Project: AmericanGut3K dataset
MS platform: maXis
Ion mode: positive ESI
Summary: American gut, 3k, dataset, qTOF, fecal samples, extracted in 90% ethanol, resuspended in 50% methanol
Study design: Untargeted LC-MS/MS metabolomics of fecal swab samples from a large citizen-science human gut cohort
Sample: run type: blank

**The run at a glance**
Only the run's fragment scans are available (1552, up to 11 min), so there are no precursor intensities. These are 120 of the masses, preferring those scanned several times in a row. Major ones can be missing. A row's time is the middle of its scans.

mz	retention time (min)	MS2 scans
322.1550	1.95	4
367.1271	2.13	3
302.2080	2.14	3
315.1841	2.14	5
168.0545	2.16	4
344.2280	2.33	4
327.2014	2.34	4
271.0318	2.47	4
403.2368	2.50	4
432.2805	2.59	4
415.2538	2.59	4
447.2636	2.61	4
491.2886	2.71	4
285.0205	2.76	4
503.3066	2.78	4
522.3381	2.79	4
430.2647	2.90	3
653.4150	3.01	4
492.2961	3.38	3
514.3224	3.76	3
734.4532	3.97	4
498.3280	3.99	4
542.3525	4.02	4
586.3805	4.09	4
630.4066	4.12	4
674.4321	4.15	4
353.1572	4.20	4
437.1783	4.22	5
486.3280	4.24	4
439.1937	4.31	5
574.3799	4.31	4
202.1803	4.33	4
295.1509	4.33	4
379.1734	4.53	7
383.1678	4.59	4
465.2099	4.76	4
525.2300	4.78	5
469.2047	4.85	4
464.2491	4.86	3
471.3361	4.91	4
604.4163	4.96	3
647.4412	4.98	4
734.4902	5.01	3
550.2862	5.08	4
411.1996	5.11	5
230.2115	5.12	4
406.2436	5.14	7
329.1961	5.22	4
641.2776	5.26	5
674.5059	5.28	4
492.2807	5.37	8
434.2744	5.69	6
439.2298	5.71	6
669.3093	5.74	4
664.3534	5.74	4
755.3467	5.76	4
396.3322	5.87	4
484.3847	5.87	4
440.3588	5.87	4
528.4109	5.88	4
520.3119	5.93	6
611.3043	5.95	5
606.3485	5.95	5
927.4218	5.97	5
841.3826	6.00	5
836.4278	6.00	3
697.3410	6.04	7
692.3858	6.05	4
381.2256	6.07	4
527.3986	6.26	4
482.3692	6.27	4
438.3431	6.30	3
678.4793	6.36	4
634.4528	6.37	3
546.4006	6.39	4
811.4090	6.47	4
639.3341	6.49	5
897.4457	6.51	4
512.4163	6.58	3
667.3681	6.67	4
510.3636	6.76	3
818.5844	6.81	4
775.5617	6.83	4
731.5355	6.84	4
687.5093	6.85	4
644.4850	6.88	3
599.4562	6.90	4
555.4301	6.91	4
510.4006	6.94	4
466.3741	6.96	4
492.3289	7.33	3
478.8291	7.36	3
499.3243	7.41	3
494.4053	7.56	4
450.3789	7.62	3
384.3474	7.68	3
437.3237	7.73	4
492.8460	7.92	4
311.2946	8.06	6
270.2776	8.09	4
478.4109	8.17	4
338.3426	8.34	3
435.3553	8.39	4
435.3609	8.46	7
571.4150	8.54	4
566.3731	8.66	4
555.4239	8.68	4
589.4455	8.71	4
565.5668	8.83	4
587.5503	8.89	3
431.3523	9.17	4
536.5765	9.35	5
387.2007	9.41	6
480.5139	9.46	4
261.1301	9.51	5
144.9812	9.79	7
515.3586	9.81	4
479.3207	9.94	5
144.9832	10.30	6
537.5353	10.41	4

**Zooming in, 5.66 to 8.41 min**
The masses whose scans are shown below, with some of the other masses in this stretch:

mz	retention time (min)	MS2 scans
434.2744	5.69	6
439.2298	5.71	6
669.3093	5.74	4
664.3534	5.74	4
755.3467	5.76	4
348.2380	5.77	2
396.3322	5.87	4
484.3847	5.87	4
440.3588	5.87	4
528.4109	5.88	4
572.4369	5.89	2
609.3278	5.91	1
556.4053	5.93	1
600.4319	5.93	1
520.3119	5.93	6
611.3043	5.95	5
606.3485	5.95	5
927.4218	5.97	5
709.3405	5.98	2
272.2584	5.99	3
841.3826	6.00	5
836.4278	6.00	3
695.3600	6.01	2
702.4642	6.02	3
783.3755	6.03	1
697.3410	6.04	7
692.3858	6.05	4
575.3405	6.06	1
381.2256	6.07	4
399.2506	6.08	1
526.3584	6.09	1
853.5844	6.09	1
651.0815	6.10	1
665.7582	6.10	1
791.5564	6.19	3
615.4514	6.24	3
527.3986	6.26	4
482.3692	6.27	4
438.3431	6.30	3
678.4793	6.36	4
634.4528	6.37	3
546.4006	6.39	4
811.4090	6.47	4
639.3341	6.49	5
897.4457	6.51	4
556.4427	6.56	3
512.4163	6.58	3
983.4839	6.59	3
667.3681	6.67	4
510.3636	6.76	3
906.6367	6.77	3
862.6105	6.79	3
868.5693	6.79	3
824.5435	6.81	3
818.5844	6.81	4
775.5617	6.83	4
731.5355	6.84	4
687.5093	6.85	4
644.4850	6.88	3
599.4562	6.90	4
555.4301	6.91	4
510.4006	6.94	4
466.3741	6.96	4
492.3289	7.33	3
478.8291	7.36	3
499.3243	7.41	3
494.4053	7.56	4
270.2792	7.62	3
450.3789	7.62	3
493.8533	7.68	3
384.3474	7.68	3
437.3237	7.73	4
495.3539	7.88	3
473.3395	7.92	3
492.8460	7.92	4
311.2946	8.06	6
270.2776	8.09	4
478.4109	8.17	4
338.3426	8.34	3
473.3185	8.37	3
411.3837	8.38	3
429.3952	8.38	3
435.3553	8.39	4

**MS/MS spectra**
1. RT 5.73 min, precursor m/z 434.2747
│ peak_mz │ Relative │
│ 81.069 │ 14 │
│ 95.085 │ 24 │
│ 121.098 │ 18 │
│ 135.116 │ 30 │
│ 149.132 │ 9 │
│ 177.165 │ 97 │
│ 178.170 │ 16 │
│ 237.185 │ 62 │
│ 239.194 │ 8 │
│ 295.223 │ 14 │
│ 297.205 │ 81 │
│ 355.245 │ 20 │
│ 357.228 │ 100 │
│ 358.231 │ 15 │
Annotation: Likely formula C21H36O8 ([M+NH4]+, ion C21H40NO8+). Class: Carboxylic acids and derivatives.
Annotated peaks:
  m/z 357.228 C19H33O6+ loss of C2H7NO2
  m/z 355.245 C20H35O5+ loss of CH5NO3
  m/z 297.205 C17H29O4+
  m/z 237.185 C15H25O2+
  m/z 149.132 C11H17+
  m/z 135.116 C10H15+
  m/z 95.085 C7H11+
  m/z 81.069 C6H9+
Ranked candidates for C21H36O8 [M+NH4]+:
  [7-acetyloxy-4,4-bis(3-acetyloxypropyl)heptyl] acetate, CC(=O)OCCCC(CCCOC(C)=O)(CCCOC(C)=O)CCCOC(C)=O: 0.07
  [(2S,3S,4R)-2,3,4-triacetyloxytridecyl] acetate, CCCCCCCCCC(OC(C)=O)C(OC(C)=O)C(COC(C)=O)OC(C)=O: 0.05
  not listed: 0.88

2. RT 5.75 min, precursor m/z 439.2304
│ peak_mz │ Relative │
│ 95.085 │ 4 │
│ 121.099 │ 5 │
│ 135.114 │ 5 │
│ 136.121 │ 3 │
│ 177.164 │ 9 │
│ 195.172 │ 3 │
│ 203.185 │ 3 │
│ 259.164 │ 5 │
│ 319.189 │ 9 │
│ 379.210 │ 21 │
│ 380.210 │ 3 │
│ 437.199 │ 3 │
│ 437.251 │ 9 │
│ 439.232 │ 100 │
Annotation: Comes out with scan 1, and the two masses fit one molecule, C21H36O8, as [M+NH4]+ there and [M+Na]+ here. The ion is then C21H36NaO8+.
Annotated peaks:
  m/z 439.232 C21H36NaO8+ (precursor)
  m/z 195.172 C11H24NaO+
  m/z 177.164 C13H21+
  m/z 95.085 C7H11+

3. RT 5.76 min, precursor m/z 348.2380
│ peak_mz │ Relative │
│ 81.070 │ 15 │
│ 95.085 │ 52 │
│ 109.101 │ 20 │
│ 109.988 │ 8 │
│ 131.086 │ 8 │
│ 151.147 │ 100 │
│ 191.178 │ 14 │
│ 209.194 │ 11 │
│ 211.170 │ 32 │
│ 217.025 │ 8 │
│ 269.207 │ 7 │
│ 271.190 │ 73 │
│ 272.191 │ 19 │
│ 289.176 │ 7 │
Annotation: Likely formula C17H30O6 ([M+NH4]+, ion C17H34NO6+).
Annotated peaks:
  m/z 271.190 C15H27O4+ loss of C2H7NO2
  m/z 211.170 C13H23O2+
  m/z 191.178 C14H23+
  m/z 151.147 C11H19+
  m/z 109.101 C8H13+
  m/z 95.085 C7H11+
  m/z 81.070 C6H9+
Ranked candidates for C17H30O6 [M+NH4]+:
  (3,7-diacetyloxy-2,8-dimethylnonan-5-yl) acetate, CC(=O)OC(CC(OC(C)=O)C(C)C)CC(OC(C)=O)C(C)C: 0.13
  CCCCCCCCC(OC(C)=O)C(COC(C)=O)OC(C)=O (in silico): 0.11
  not listed: 0.76

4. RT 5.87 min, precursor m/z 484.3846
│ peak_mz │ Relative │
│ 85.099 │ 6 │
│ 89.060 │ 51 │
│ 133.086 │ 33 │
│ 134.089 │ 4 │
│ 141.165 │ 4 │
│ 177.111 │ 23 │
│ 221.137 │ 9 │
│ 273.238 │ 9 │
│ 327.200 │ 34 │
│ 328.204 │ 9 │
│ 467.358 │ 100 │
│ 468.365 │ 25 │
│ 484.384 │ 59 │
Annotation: Tentatively CCCCCCCCCCOCCOCCOCCOCCOCCOCCOCCO or a related isomer (C24H50O8, [M+NH4]+). Class: Organooxygen compounds.
Annotated peaks:
  m/z 484.384 C24H54NO8+ (precursor)
  m/z 467.358 C24H51O8+ loss of NH3
  m/z 327.200 C14H31O8+
  m/z 221.137 C10H21O5+
  m/z 89.060 C4H9O2+

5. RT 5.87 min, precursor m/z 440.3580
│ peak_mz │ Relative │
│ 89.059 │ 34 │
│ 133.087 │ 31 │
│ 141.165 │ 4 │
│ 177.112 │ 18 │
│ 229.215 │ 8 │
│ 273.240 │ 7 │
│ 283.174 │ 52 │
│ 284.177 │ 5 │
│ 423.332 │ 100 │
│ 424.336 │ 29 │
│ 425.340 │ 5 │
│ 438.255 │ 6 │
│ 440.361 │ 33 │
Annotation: Tentatively CCCCCCCCCCOCCOCCOCCOCCOCCOCCO or a related isomer (C22H46O7, [M+NH4]+). Class: Organooxygen compounds.
Annotated peaks:
  m/z 440.361 C22H50NO7+ (precursor)
  m/z 423.332 C22H47O7+ loss of NH3
  m/z 283.174 C12H27O7+
  m/z 229.215 C14H29O2+
  m/z 89.059 C4H9O2+

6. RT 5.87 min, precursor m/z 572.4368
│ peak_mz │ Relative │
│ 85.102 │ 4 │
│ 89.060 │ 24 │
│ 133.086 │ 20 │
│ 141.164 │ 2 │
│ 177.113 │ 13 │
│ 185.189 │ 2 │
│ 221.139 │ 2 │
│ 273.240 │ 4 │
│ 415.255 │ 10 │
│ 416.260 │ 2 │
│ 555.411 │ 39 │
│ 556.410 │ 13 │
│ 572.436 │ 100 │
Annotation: Tentatively CCCCCCCCCCOCCOCCOCCOCCOCCOCCOCCOCCOCCO or a related isomer (C28H58O10, [M+NH4]+).
Annotated peaks:
  m/z 572.436 C28H62NO10+ (precursor)
  m/z 555.411 C28H59O10+ loss of NH3
  m/z 415.255 C18H39O10+
  m/z 273.240 C16H33O3+
  m/z 221.139 C10H21O5+
  m/z 185.189 C12H25O+
  m/z 141.164 C10H21+
  m/z 89.060 C4H9O2+
  m/z 85.102 C6H13+
Ranked candidates for C28H58O10 [M+NH4]+:
  CCCCCCCCCCOCCOCCOCCOCCOCCOCCOCCOCCOCCO: 0.38
  not listed: 0.62

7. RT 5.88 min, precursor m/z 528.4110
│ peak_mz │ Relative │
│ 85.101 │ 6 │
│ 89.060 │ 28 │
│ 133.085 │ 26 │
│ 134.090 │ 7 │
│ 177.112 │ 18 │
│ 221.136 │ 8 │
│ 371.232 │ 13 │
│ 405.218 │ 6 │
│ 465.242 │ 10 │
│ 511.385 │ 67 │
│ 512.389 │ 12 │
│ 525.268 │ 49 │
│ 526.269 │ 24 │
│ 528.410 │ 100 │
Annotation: Likely formula C26H54O9 ([M+NH4]+, ion C26H58NO9+). Class: Organooxygen compounds.
Annotated peaks:
  m/z 528.410 C26H58NO9+ (precursor)
  m/z 511.385 C26H55O9+ loss of NH3
  m/z 89.060 C4H9O2+
  m/z 85.101 C6H13+
Ranked candidates for C26H54O9 [M+NH4]+:
  CCCCCCCCCCOCCOCCOCCOCCOCCOCCOCCOCCO: 0.45
  CC(C)CCCCCCCOCCOCCOCCOCCOCCOCCOCCOCCO: 0.05
  CCCCCC(CCC)COCCOCCOCCOCCOCCOCCOCCOCCO: 0.04
  not listed: 0.46

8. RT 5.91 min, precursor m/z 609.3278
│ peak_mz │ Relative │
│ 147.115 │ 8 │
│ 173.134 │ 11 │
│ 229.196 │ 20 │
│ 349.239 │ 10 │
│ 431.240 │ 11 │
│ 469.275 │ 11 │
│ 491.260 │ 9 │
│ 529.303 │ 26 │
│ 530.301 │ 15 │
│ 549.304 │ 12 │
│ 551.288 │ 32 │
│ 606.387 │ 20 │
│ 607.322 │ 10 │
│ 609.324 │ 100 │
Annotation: Best ion formula, uncertain: C33H45N4O7+. The call may need more than this one scan.
Annotated peaks:
  m/z 609.324 C33H45N4O7+ (precursor)
  m/z 551.288 C30H39N4O6+ loss of C3H6O
  m/z 549.304 C31H41N4O5+ loss of C2H4O2
  m/z 530.301 C32H40N3O4+ loss of CH5NO3
  m/z 491.260 C25H37N3O7+•
  m/z 431.240 C25H35O6+
  m/z 349.239 C22H29N4+

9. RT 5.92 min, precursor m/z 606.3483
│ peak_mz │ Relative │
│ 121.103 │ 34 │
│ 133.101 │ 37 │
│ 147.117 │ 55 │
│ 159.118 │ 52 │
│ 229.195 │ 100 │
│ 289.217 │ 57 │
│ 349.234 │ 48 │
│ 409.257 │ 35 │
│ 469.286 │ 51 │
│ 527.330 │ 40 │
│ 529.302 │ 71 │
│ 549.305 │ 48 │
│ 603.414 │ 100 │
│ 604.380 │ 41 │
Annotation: Best ion formula, uncertain: C29H52NO12+. A better scan would help confirm this.
Annotated peaks:
  m/z 529.302 C27H45O10+ loss of C2H7NO2
  m/z 409.257 C23H37O6+
  m/z 289.217 C19H29O2+
  m/z 229.195 C17H25+
  m/z 147.117 C11H15+

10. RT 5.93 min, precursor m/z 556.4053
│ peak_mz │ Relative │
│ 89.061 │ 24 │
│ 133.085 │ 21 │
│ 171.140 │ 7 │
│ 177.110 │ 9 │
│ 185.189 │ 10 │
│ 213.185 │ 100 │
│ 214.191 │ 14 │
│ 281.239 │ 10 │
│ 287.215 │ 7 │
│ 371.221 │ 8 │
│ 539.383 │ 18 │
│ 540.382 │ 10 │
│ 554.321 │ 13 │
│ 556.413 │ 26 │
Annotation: Likely formula C27H54O10 ([M+NH4]+, ion C27H58NO10+). A better scan would help confirm this.
Annotated peaks:
  m/z 213.185 C13H25O2+
  m/z 185.189 C12H25O+
Ranked candidates for C27H54O10 [M+NH4]+:
  CCCCCCCCCCC(=O)OCCOCCOCCOCCOCCOCCOCCOCCO (in silico): 0.17
  not listed: 0.83

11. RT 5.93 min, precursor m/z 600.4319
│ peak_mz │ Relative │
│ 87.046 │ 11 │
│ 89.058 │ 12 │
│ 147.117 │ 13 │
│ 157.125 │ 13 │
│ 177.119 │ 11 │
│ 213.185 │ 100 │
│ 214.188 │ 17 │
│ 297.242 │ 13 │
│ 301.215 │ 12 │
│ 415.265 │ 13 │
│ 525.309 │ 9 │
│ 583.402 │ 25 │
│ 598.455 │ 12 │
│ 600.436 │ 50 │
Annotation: Likely formula C29H58O11 ([M+NH4]+, ion C29H62NO11+). A better scan would help confirm this.
Annotated peaks:
  m/z 600.436 C29H62NO11+ (precursor)
  m/z 583.402 C29H59O11+ loss of NH3
  m/z 301.215 C20H29O2+
  m/z 297.242 C18H33O3+
  m/z 213.185 C13H25O2+
  m/z 147.117 C11H15+
Ranked candidates for C29H58O11 [M+NH4]+:
  CCCCCCCCCCC(=O)OCCOCCOCCOCCOCCOCCOCCOCCOCCO (in silico): 0.17
  not listed: 0.83

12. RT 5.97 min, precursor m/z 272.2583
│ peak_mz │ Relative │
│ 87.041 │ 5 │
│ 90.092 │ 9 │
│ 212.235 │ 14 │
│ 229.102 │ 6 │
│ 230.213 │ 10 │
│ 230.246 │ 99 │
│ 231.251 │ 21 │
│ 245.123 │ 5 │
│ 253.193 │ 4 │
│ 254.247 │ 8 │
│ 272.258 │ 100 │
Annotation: Ion formula C16H34NO2+; adduct and structure open. A better scan would help confirm this.
Annotated peaks:
  m/z 272.258 C16H34NO2+ (precursor)
  m/z 254.247 C16H32NO+ loss of H2O
  m/z 230.246 C14H32NO+ loss of C2H2O
  m/z 90.092 C4H12NO+

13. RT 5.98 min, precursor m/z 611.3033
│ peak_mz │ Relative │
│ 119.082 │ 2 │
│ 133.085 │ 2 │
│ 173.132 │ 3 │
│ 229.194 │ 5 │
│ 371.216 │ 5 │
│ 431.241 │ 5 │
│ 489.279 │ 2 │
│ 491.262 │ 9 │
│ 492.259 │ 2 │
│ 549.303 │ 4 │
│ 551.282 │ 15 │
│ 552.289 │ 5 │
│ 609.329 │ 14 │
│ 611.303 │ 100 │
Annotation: Best ion formula, uncertain: C29H48NaO12+. A better scan would help confirm this.
Annotated peaks:
  m/z 611.303 C29H48NaO12+ (precursor)
  m/z 551.282 C27H44NaO10+ loss of C2H4O2
  m/z 549.303 C28H46NaO9+ loss of CH2O3
  m/z 492.259 C23H40O11+•
  m/z 489.279 C26H42NaO7+
  m/z 431.241 C23H36NaO6+
  m/z 229.194 C17H25+
  m/z 173.132 C13H17+

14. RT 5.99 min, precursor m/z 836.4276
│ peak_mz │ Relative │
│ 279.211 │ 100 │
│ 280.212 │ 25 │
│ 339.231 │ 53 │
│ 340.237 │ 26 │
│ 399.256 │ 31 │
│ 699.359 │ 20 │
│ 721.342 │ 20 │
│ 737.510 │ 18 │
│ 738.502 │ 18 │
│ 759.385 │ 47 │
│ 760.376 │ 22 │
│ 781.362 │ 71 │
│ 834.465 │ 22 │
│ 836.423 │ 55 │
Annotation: Best ion formula, uncertain: C39H66NO18+. This ion alone may not settle the call.
Annotated peaks:
  m/z 836.423 C39H66NO18+ (precursor)
  m/z 760.376 C36H58NO16+ loss of C3H8O2
  m/z 759.385 C33H61NO18+•
  m/z 721.342 C37H53O14+
  m/z 699.359 C35H55O14+
  m/z 399.256 C18H39O9+
  m/z 339.231 C23H31O2+
  m/z 279.211 C21H27+

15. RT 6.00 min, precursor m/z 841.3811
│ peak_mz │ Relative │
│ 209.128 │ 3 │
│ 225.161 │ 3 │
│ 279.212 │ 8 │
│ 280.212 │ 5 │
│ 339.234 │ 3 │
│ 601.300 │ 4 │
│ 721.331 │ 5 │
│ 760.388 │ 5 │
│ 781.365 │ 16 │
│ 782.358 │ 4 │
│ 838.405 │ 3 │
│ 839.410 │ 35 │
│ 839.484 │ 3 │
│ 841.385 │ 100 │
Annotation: Best ion formula, uncertain: C41H54N8NaO10+. A better scan would help confirm this.
Annotated peaks:
  m/z 841.385 C41H54N8NaO10+ (precursor)
  m/z 782.358 C40H51N6NaO9+•
  m/z 279.212 C10H27N6O3+

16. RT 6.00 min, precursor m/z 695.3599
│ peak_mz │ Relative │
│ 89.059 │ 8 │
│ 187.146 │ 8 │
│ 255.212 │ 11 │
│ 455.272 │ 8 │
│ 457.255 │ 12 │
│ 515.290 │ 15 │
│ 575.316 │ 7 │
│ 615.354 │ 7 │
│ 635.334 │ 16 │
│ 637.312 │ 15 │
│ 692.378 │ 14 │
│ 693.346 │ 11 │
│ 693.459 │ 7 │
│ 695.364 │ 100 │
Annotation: Best ion formula, uncertain: C36H55O13+. A better scan would help confirm this.

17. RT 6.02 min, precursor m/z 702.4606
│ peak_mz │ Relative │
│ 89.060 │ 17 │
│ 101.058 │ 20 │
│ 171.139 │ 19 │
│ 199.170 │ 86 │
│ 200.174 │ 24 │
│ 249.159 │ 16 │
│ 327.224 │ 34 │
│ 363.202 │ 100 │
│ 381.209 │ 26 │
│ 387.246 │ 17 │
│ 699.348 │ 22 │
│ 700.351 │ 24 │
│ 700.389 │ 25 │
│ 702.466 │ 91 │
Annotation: Best ion formula, uncertain: C33H68NO14+. A better scan would help confirm this.

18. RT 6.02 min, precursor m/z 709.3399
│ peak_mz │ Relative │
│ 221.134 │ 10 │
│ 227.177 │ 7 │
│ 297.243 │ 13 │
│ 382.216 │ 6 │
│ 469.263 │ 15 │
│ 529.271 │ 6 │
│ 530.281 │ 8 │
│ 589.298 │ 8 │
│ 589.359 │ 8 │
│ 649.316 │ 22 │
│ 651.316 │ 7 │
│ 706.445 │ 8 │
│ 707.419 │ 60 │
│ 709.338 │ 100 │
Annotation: Best ion formula, uncertain: C34H54NaO14+. A better scan would help confirm this.

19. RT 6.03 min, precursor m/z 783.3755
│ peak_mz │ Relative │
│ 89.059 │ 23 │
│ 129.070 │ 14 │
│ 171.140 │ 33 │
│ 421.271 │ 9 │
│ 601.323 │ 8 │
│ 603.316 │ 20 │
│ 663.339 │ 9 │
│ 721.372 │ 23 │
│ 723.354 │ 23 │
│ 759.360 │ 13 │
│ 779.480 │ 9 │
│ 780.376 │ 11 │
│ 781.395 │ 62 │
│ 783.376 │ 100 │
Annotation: Losses from the precursor: C2H4O2 to 723.354. Fragments with one fitting formula: 129.070 C10H9+, 89.059 C4H9O2+. Commonly read as 89.059 (polyethylene glycol unit), though other structures fit. No formula scored well. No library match.

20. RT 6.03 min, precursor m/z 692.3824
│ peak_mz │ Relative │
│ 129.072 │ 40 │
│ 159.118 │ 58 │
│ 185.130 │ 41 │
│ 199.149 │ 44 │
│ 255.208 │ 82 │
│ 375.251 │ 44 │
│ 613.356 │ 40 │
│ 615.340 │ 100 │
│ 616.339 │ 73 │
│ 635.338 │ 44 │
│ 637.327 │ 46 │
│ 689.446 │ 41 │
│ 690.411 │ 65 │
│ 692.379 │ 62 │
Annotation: Best ion formula, uncertain: C33H58NO14+. A better scan would help confirm this.

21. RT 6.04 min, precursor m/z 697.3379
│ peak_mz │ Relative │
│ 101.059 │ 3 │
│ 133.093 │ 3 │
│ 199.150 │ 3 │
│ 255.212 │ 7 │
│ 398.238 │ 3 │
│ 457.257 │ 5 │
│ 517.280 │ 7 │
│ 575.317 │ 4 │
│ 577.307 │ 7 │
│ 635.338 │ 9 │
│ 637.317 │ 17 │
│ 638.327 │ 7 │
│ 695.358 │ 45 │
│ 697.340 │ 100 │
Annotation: Best ion formula, uncertain: C33H54NaO14+. A better scan would help confirm this.

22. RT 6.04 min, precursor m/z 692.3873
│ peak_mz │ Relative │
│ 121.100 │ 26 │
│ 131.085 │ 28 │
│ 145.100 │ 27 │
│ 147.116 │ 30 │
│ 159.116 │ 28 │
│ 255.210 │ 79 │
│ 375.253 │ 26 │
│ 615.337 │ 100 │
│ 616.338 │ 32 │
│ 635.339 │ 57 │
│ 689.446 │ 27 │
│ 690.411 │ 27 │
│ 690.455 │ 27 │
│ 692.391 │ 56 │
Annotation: Ion C41H48F2N7O+; neutral C41H47F2N7O, RDBE 21; structure open.
Annotated peaks:
  m/z 692.391 C41H48F2N7O+ (precursor)
  m/z 635.339 C39H43F2N5O+•
  m/z 159.116 C12H15+
  m/z 147.116 C11H15+
  m/z 131.085 C10H11+
  m/z 121.100 C9H13+

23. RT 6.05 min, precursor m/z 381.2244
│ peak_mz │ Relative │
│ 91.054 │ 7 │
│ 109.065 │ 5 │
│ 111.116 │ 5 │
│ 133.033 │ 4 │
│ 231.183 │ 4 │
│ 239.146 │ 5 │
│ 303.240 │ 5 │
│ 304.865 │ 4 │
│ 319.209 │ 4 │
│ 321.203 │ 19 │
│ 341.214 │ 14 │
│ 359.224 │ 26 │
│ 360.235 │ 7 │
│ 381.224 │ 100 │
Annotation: Best ion formula, uncertain: C19H34NaO6+. A better scan would help confirm this.

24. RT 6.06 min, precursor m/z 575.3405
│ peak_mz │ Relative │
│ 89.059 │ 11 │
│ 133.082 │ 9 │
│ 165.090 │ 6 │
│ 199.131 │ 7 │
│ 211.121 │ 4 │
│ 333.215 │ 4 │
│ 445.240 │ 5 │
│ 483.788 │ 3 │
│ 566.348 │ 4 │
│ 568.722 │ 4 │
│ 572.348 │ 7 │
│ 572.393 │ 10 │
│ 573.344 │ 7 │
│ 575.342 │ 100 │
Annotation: Best ion formula, uncertain: C29H51O11+. A better scan would help confirm this.

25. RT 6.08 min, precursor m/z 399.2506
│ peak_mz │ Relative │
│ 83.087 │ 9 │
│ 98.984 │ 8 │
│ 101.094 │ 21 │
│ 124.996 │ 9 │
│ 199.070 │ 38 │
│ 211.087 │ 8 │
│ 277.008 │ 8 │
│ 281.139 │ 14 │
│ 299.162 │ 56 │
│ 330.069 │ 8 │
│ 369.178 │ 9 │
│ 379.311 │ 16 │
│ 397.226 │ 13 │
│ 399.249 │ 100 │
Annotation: [M+H]+ of C18H39O7P; best candidate, uncertain: Tri(butoxyethyl)phosphate, CCCCOCCOP(=O)(OCCOCCCC)OCCOCCCC.

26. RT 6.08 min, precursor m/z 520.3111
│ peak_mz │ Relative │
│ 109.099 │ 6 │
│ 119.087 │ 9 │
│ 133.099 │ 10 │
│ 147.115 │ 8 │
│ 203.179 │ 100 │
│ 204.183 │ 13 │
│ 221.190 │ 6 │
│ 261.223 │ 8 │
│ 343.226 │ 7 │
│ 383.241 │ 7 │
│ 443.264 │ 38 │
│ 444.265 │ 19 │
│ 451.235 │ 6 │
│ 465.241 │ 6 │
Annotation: Ion formula C25H46NO10+; adduct and structure open. A better scan would help confirm this.
Annotated peaks:
  m/z 443.264 C23H39O8+ loss of C2H7NO2
  m/z 383.241 C21H35O6+
  m/z 343.226 C22H31O3+
  m/z 221.190 C15H25O+
  m/z 203.179 C15H23+

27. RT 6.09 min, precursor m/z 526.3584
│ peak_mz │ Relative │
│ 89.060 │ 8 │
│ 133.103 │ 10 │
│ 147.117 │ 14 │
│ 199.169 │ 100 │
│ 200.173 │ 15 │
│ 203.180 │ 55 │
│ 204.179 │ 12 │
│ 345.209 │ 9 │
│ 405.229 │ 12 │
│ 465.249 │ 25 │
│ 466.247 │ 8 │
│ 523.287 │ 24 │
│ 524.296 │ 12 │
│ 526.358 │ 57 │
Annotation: Best ion formula, uncertain: C25H52NO10+.

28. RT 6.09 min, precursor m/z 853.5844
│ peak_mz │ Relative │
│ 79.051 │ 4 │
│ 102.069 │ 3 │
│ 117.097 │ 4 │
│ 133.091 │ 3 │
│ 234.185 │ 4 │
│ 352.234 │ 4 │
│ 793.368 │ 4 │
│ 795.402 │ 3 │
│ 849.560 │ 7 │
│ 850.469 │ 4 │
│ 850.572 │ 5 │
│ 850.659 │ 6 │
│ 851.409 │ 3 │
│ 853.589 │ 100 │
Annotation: Best ion formula, uncertain: C42H86NaO15+. This ion alone may not settle the call.

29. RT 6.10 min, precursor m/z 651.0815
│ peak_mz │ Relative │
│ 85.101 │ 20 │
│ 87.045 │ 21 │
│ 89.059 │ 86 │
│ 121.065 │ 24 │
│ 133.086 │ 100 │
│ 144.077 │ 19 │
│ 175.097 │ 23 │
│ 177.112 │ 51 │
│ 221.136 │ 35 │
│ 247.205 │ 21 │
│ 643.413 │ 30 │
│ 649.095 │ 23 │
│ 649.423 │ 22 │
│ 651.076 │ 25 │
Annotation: Fragments with one fitting formula: 121.065 C8H9O+, 89.059 C4H9O2+, 87.045 C4H7O2+, 85.101 C6H13+. Commonly read as 89.059 (polyethylene glycol unit), though other structures fit. No formula scored well. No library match.

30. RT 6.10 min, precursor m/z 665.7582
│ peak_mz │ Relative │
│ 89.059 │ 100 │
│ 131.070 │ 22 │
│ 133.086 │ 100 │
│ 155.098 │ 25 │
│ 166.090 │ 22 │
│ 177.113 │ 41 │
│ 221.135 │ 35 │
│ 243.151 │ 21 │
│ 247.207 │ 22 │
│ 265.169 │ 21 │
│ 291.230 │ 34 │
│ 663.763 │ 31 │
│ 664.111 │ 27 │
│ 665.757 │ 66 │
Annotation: Fragments with one fitting formula: 131.070 C6H11O3+, 89.059 C4H9O2+. Commonly read as 89.059 (polyethylene glycol unit), though other structures fit. No formula scored well. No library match.

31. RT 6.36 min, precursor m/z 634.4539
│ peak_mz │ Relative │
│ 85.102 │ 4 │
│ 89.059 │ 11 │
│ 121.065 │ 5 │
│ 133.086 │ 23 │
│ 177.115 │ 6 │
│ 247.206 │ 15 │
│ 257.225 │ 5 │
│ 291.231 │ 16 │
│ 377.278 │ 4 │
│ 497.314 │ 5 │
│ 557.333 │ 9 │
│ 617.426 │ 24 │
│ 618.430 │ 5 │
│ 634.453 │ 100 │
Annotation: Ion formula C33H64NO10+; adduct and structure open.
Annotated peaks:
  m/z 634.453 C33H64NO10+ (precursor)
  m/z 617.426 C33H61O10+ loss of NH3
  m/z 291.231 C19H31O2+
  m/z 257.225 C19H29+
  m/z 247.206 C17H27O+
  m/z 121.065 C8H9O+
  m/z 89.059 C4H9O2+

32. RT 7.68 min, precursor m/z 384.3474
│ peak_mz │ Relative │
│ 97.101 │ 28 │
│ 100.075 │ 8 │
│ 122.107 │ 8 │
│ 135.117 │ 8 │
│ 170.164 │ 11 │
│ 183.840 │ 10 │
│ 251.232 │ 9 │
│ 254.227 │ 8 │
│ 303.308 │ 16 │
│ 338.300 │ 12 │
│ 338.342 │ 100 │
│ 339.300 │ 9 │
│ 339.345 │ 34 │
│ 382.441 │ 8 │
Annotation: Ion formula C23H46NO3+; adduct and structure open.
Annotated peaks:
  m/z 338.342 C22H44NO+ loss of CH2O2
  m/z 135.117 C10H15+
  m/z 100.075 C5H10NO+
  m/z 97.101 C7H13+

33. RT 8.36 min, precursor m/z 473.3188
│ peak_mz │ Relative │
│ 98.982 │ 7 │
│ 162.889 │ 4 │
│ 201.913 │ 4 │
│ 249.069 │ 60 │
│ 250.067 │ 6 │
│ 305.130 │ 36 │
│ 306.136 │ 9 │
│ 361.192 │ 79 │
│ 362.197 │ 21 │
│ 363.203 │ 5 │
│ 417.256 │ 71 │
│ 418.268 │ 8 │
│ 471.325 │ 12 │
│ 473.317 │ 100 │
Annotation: Likely formula C29H45O3P ([M+H]+, ion C29H46O3P+). Class: Benzene and substituted derivatives.
Annotated peaks:
  m/z 473.317 C29H46O3P+ (precursor)
  m/z 417.256 C25H38O3P+ loss of C4H8
  m/z 361.192 C21H30O3P+
  m/z 305.130 C17H22O3P+
Ranked candidates for C29H45O3P [M+H]+:
  CC(C)(C)c1ccc(OP(C)(=O)Oc2ccc(C(C)(C)C)cc2C(C)(C)C)c(C(C)(C)C)c1: 0.25
  bis(2,4-ditert-butylphenyl) methyl phosphite, COP(Oc1ccc(C(C)(C)C)cc1C(C)(C)C)Oc1ccc(C(C)(C)C)cc1C(C)(C)C: 0.14
  Cc1cc(C(C)(C)C)c(OP(O)Oc2ccc(C(C)(C)C)cc2C(C)(C)C)c(C(C)(C)C)c1: 0.11
  not listed: 0.50

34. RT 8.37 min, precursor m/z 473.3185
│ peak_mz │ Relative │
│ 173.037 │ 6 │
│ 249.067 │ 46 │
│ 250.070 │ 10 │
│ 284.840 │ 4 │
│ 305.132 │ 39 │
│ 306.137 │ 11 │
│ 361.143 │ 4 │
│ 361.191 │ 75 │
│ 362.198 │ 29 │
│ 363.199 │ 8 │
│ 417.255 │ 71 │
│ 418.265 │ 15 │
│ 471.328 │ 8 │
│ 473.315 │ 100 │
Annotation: Likely formula C29H45O3P ([M+H]+, ion C29H46O3P+). Class: Benzene and substituted derivatives.
Annotated peaks:
  m/z 473.315 C29H46O3P+ (precursor)
  m/z 417.255 C25H38O3P+ loss of C4H8
  m/z 362.198 C21H31O3P+•
  m/z 361.191 C21H30O3P+
  m/z 249.067 C13H14O3P+
Ranked candidates for C29H45O3P [M+H]+:
  CC(C)(C)c1ccc(OP(C)(=O)Oc2ccc(C(C)(C)C)cc2C(C)(C)C)c(C(C)(C)C)c1: 0.25
  bis(2,4-ditert-butylphenyl) methyl phosphite, COP(Oc1ccc(C(C)(C)C)cc1C(C)(C)C)Oc1ccc(C(C)(C)C)cc1C(C)(C)C: 0.14
  Cc1cc(C(C)(C)C)c(OP(O)Oc2ccc(C(C)(C)C)cc2C(C)(C)C)c(C(C)(C)C)c1: 0.11
  not listed: 0.50

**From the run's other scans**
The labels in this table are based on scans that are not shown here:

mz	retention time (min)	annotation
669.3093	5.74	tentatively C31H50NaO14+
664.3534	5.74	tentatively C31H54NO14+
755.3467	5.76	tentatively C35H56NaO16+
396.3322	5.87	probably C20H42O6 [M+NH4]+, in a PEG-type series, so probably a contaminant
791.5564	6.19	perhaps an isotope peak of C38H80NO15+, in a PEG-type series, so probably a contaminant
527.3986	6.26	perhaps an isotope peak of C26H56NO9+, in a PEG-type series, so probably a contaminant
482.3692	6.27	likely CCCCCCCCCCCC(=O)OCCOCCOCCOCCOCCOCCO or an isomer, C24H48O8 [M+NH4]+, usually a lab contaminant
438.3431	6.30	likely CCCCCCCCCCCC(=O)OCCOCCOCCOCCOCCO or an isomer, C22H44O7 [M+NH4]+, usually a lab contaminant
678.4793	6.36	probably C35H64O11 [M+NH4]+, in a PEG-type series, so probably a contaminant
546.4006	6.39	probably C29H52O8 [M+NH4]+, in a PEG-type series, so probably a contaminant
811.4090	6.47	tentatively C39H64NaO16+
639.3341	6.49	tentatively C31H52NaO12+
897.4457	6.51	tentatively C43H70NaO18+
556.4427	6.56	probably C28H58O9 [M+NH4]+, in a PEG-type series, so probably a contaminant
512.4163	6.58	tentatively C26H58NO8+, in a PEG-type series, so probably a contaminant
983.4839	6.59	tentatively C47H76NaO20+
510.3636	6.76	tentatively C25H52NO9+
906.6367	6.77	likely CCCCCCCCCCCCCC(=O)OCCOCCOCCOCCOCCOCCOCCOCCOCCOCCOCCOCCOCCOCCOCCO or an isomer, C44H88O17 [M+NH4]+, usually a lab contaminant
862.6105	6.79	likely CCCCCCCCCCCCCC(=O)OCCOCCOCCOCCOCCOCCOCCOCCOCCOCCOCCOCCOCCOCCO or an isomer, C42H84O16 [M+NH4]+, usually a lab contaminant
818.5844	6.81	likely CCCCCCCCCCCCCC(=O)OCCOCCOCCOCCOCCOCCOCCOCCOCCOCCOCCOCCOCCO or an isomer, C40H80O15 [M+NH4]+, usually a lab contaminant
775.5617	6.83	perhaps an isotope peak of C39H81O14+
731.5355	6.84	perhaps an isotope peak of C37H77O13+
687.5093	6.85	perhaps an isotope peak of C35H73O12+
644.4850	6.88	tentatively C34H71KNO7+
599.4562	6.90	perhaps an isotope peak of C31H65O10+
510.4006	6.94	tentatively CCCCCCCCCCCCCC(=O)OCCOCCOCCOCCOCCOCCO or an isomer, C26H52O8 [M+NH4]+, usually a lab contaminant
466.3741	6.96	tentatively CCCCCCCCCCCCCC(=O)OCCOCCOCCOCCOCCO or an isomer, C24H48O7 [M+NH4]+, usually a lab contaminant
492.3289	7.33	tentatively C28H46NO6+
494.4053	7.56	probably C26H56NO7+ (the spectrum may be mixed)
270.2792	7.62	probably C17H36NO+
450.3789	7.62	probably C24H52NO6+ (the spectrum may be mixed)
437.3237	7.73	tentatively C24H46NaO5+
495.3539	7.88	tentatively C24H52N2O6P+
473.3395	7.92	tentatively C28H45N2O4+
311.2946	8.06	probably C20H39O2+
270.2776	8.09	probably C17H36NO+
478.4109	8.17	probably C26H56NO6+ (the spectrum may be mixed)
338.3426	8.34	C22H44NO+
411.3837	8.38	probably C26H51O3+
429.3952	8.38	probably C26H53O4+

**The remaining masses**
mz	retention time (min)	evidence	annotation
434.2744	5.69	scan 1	probably C21H36O8 [M+NH4]+
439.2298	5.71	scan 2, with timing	probably [M+Na]+ of the molecule that gives 434.2744 (C21H36O8)
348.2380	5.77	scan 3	probably C17H30O6 [M+NH4]+
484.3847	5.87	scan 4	tentatively CCCCCCCCCCOCCOCCOCCOCCOCCOCCOCCO or an isomer, C24H50O8 [M+NH4]+, usually a lab contaminant
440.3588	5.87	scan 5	tentatively CCCCCCCCCCOCCOCCOCCOCCOCCOCCO or an isomer, C22H46O7 [M+NH4]+, usually a lab contaminant
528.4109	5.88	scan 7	probably C26H54O9 [M+NH4]+, in a PEG-type series, so probably a contaminant
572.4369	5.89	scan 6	tentatively CCCCCCCCCCOCCOCCOCCOCCOCCOCCOCCOCCOCCO or an isomer, C28H58O10 [M+NH4]+, usually a lab contaminant
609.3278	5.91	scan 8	tentatively C33H45N4O7+
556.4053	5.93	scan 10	probably C27H54O10 [M+NH4]+
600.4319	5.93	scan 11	probably C29H58O11 [M+NH4]+
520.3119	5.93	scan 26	probably C25H46NO10+
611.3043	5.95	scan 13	tentatively C29H48NaO12+
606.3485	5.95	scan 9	tentatively C29H52NO12+
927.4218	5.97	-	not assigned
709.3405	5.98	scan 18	tentatively C34H54NaO14+
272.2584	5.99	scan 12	probably C16H34NO2+
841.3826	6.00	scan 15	tentatively C41H54N8NaO10+
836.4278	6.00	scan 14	tentatively C39H66NO18+
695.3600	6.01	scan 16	tentatively C36H55O13+
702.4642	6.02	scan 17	tentatively C33H68NO14+
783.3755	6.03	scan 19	not assigned
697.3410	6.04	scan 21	tentatively C33H54NaO14+
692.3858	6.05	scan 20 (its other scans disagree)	tentatively C33H58NO14+
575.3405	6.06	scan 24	tentatively C29H51O11+
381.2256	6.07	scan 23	tentatively C19H34NaO6+
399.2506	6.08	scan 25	tentatively Tri(butoxyethyl)phosphate, C18H39O7P [M+H]+, usually a lab contaminant
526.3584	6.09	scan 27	tentatively C25H52NO10+
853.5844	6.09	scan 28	tentatively C42H86NaO15+
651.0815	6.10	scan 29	not assigned
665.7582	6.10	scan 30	not assigned
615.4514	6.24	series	probably a PEG-type polymer or detergent, in a series with steps of C2H4O
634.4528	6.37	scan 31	C33H64NO10+, in a PEG-type series, so probably a contaminant
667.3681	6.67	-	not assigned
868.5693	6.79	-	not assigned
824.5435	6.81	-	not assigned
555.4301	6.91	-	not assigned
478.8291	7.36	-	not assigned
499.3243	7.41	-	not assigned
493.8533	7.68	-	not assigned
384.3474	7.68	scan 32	C23H46NO3+
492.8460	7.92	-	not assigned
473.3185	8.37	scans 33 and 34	probably C29H45O3P [M+H]+
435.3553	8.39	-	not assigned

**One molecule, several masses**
- At 5.69 min, 2 masses probably come from one molecule, C21H36O8: 434.2744 [M+NH4]+ and 439.2298 [M+Na]+.